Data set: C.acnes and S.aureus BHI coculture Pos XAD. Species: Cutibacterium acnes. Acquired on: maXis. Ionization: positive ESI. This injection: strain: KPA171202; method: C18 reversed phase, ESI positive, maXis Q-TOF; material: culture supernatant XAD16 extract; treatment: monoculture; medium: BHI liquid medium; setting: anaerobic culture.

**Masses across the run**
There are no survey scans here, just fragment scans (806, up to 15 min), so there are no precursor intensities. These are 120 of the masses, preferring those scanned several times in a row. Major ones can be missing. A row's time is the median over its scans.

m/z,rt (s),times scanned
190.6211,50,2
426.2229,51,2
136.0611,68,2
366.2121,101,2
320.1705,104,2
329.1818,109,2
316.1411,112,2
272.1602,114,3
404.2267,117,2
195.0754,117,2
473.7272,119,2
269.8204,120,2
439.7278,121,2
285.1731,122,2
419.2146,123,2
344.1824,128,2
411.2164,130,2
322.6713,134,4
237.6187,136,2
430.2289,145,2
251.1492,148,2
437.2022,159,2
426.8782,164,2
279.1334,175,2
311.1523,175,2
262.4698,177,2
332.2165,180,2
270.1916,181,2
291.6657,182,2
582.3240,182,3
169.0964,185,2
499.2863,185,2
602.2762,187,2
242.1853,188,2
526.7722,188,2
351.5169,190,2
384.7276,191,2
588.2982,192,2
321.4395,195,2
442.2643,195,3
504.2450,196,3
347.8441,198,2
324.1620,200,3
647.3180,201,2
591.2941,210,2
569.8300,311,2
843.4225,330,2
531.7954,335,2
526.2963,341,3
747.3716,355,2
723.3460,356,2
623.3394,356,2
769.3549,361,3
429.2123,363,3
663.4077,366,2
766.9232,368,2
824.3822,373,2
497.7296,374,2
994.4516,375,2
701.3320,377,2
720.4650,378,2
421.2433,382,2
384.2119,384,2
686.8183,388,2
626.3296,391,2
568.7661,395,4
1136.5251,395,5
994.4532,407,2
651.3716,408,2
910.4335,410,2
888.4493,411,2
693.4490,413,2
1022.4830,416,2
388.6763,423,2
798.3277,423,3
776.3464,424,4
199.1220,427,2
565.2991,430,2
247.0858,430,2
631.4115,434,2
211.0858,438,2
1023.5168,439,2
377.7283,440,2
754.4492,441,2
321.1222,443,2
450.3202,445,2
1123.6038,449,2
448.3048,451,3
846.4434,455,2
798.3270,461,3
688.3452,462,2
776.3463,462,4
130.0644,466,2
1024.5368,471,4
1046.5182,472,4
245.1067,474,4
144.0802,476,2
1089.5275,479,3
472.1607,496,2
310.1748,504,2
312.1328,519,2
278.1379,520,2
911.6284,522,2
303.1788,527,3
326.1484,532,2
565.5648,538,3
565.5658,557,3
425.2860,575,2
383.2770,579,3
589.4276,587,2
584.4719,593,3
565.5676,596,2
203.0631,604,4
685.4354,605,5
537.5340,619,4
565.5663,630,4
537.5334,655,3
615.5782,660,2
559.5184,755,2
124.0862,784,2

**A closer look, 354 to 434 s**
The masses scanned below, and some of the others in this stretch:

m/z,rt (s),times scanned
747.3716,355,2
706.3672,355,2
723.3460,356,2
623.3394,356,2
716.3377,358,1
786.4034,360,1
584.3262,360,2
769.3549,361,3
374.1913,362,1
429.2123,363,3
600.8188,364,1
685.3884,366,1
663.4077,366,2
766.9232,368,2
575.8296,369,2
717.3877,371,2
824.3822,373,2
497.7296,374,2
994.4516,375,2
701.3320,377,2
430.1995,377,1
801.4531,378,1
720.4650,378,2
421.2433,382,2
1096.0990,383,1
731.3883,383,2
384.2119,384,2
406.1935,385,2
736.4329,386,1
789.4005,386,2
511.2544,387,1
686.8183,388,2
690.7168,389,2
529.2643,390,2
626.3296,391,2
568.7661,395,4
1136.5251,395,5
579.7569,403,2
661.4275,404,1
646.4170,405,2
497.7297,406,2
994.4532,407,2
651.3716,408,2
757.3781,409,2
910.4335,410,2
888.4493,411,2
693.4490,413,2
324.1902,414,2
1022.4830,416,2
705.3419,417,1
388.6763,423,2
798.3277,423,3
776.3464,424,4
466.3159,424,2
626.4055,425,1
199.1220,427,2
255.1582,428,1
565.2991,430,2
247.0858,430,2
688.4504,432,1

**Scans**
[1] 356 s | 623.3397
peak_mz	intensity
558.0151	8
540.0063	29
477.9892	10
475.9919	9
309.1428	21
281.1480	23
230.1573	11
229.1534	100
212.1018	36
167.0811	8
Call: Ion formula probably C29H47N6O9+. (p = 0.65).
Annotated peaks:
281.1480 C14H21N2O4+
229.1534 C11H21N2O3+
212.1018 C9H14N3O3+
167.0811 C8H11N2O2+

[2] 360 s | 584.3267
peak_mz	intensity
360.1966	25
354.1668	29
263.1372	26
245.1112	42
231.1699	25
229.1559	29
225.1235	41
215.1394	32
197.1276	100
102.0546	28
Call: Low-mass fragments fit 102.0546 C4H8NO2+.

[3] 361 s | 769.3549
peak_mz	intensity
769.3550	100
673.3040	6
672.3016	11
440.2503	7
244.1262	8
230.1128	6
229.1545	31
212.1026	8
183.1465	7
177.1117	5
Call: Unassigned.

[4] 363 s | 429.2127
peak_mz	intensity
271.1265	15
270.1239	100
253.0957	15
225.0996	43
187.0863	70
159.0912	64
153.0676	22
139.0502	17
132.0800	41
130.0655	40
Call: Likely formula C22H28N4O5 ([M+H]+, ion C22H29N4O5+). (p = 0.79).
Annotated peaks:
270.1239 C17H18O3+•
253.0957 C15H13N2O2+
187.0863 C11H11N2O+
159.0912 C10H11N2+
139.0502 C6H7N2O2+
132.0800 C9H10N+
Ranked candidates for C22H28N4O5 [M+H]+:
CC(C)CC(NC(=O)C(Cc1c[nH]c2ccccc12)NC(=O)C1CCC(=O)N1)C(=O)O (in silico): 0.08
CCC(C)C(NC(=O)C(Cc1c[nH]c2ccccc12)NC(=O)C1CCC(=O)N1)C(=O)O (in silico): 0.04
not listed: 0.88

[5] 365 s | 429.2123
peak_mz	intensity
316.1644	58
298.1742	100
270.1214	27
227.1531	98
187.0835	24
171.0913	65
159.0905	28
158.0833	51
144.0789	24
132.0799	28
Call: Reads as calcium adduct ion (CaC18H35N3O6+). (p = 0.55)

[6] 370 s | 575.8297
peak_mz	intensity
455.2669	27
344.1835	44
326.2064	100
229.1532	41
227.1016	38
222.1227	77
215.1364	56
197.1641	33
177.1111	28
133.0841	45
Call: Unknown.

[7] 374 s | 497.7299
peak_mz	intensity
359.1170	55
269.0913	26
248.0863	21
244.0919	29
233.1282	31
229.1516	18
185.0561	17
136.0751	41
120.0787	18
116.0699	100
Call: Low-mass fragments fit 136.0751 C8H10NO+, 116.0699 C5H10NO2+.

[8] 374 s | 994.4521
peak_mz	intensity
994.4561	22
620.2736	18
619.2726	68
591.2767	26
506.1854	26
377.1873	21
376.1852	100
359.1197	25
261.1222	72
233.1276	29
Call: Ion formula probably C47H64N9O15+. (p = 0.61).
Annotated peaks:
994.4561 C47H64N9O15+ precursor
359.1197 C14H15N8O4+
261.1222 C14H17N2O3+
233.1276 C13H17N2O2+

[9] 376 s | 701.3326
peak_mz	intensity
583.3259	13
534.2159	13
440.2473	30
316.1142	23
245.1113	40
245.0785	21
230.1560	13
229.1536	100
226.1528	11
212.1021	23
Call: Tentative formulas, best first: C37H48F3N4O4S+ 0.31.

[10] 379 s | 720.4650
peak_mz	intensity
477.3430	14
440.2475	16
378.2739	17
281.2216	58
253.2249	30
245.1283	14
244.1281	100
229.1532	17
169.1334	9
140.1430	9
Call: Low-mass fragments fit 169.1334 C9H17N2O+, 140.1430 C9H18N+.

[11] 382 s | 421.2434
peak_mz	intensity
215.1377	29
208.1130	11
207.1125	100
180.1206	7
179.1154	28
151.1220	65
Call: Likely formula C21H32N4O5 ([M+H]+, ion C21H33N4O5+). (p = 0.81). Class: Carboxylic acids and derivatives.
Annotated peaks:
215.1377 C10H19N2O3+
207.1125 C11H15N2O2+
151.1220 C9H15N2+

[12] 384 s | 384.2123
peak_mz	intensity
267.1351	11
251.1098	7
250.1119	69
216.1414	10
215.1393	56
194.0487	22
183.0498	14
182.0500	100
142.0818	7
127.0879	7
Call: Ion formula probably C18H30N3O6+. A better scan would help confirm this.

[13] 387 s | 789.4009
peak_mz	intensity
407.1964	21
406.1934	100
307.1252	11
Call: Ion formula probably C36H58N6NaO12+. (p = 0.51)

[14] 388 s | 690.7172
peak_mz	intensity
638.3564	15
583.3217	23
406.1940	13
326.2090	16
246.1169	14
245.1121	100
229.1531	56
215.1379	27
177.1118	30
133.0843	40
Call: Not annotated.

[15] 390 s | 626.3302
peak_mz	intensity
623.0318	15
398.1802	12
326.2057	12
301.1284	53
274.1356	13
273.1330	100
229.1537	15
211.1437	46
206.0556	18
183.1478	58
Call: Likely formula C31H43N7O7 ([M+H]+, ion C31H44N7O7+). (p = 0.85).
Annotated peaks:
398.1802 C20H24N5O4+
301.1284 C15H17N4O3+
229.1537 C11H21N2O3+
211.1437 C11H19N2O2+
206.0556 C9H8N3O3+
183.1478 C10H19N2O+

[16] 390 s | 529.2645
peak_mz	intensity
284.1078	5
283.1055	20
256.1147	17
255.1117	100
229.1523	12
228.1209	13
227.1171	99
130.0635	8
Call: Ion formula probably C27H37N4O7+. Another ion of the same compound would help confirm this. (p = 0.76).
Annotated peaks:
283.1055 C16H15N2O3+
255.1117 C15H15N2O2+
229.1523 C11H21N2O3+
227.1171 C14H15N2O+
130.0635 C9H8N+

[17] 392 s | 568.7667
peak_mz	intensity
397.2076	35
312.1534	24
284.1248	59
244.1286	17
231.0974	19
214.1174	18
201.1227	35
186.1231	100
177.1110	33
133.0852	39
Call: Low-mass fragments fit 133.0852 C6H13O3+.

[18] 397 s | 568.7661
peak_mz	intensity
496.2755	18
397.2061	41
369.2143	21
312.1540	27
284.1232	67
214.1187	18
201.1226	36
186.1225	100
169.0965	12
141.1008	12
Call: Low-mass fragments fit 169.0965 C8H13N2O2+.

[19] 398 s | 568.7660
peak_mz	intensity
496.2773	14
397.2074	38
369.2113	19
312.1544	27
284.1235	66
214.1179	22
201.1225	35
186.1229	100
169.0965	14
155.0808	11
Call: Low-mass fragments fit 169.0965 C8H13N2O2+, 155.0808 C7H11N2O2+.

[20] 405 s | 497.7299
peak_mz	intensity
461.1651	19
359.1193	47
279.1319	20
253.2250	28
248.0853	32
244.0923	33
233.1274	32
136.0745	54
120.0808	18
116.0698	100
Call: Low-mass fragments fit 120.0808 C8H10N+, 116.0698 C5H10NO2+.

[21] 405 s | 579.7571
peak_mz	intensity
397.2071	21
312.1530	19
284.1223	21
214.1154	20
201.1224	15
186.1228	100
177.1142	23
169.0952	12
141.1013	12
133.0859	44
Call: Low-mass fragments fit 133.0859 C6H13O3+.

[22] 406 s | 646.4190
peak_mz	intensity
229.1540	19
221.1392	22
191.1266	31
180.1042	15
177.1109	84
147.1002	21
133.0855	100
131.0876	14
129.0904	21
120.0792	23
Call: Low-mass fragments fit 133.0855 C6H13O3+, 129.0904 C7H13O2+.

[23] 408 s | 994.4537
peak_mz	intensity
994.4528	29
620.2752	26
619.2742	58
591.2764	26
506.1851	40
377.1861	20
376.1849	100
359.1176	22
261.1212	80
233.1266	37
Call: Ion formula probably C47H64N9O15+. (p = 0.61).
Annotated peaks:
994.4528 C47H64N9O15+ precursor
261.1212 C14H17N2O3+
233.1266 C13H17N2O2+

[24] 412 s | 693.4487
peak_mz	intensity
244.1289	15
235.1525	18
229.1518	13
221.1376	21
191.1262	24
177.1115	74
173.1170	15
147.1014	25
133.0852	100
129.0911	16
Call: Low-mass fragments fit 173.1170 C9H17O3+, 147.1014 C7H15O3+, 133.0852 C6H13O3+, 129.0911 C7H13O2+.

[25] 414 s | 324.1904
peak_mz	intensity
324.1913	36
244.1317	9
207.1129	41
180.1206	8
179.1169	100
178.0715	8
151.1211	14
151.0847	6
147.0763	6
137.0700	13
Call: Likely formula C16H25N3O4 ([M+H]+, ion C16H26N3O4+). (p = 0.83). Class: Carboxylic acids and derivatives. A better scan would help confirm this.
Annotated peaks:
324.1913 C16H26N3O4+ precursor
244.1317 C15H18NO2+
179.1169 C10H15N2O+
147.0763 C5H11N2O3+
137.0700 C7H9N2O+

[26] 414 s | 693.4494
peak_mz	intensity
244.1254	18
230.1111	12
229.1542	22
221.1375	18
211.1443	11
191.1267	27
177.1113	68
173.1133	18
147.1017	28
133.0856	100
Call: Low-mass fragments fit 133.0856 C6H13O3+.

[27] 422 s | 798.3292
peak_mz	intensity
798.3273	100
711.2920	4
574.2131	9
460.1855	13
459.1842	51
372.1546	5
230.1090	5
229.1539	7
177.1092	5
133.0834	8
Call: Ion formula probably C35H49N7NaO13+. Another ion of the same compound would help confirm this. (p = 0.52).
Annotated peaks:
798.3273 C35H49N7NaO13+ precursor
229.1539 C11H21N2O3+

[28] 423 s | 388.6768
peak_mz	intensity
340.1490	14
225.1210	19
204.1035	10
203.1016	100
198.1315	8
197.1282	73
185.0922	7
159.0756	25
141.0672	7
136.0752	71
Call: Low-mass fragments fit 159.0756 C6H11N2O3+, 136.0752 C8H10NO+.

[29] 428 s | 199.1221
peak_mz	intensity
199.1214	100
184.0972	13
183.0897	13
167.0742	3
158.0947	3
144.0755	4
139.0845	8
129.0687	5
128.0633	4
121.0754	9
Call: The ion is C13H15N2+. A better scan would help confirm this.

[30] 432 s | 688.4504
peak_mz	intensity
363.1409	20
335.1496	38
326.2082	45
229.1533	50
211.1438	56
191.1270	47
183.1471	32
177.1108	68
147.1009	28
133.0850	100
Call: Low-mass fragments fit 147.1009 C7H15O3+.

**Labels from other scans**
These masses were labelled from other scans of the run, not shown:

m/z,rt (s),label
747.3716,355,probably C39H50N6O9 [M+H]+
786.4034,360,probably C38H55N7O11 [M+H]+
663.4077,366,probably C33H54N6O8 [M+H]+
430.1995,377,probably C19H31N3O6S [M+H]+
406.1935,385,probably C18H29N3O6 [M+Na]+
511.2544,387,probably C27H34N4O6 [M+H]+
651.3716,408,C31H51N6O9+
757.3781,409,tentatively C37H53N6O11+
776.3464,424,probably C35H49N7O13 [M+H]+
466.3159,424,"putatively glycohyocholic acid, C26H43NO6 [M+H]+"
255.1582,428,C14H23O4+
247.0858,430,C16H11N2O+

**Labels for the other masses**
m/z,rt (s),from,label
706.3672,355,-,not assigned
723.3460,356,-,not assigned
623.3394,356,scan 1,tentatively C29H47N6O9+
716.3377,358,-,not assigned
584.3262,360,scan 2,not assigned
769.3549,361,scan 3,not assigned
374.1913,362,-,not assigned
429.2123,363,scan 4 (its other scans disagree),probably C22H28N4O5 [M+H]+
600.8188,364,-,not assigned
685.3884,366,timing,probably [M+Na]+ of the molecule that gives 663.4077 (C33H54N6O8)
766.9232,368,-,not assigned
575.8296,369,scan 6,not assigned
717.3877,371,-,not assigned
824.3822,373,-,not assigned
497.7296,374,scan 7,not assigned
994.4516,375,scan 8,tentatively C47H64N9O15+
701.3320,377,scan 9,not assigned
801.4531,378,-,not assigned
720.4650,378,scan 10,not assigned
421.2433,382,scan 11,probably C21H32N4O5 [M+H]+
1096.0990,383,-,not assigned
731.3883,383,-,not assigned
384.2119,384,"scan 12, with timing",probably [M+H]+ of the molecule that gives 406.1935 (C18H29N3O6)
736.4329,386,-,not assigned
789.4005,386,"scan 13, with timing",probably [2M+Na]+ of the molecule that gives 406.1935 (C18H29N3O6)
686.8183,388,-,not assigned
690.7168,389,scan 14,not assigned
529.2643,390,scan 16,tentatively C27H37N4O7+
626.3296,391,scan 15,probably C31H43N7O7 [M+H]+
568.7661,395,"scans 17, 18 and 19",not assigned
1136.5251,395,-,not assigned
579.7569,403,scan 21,not assigned
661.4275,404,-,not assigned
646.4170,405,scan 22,not assigned
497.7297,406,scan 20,not assigned
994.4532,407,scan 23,tentatively C47H64N9O15+
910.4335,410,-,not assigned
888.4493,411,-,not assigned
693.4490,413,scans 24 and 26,not assigned
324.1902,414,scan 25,probably C16H25N3O4 [M+H]+
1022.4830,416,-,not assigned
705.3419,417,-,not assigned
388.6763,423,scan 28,not assigned
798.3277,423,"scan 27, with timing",probably [M+Na]+ of the molecule that gives 776.3464 (C35H49N7O13)
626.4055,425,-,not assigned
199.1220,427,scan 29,probably C13H15N2+
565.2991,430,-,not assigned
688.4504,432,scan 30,not assigned

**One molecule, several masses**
- At 366 s, 2 masses probably come from one molecule, C33H54N6O8: 663.4077 [M+H]+ and 685.3884 [M+Na]+.
- At 385 s, 3 masses probably come from one molecule, C18H29N3O6: 406.1935 [M+Na]+, 384.2119 [M+H]+ and 789.4005 [2M+Na]+.
- At 424 s, 2 masses probably come from one molecule, C35H49N7O13: 776.3464 [M+H]+ and 798.3277 [M+Na]+.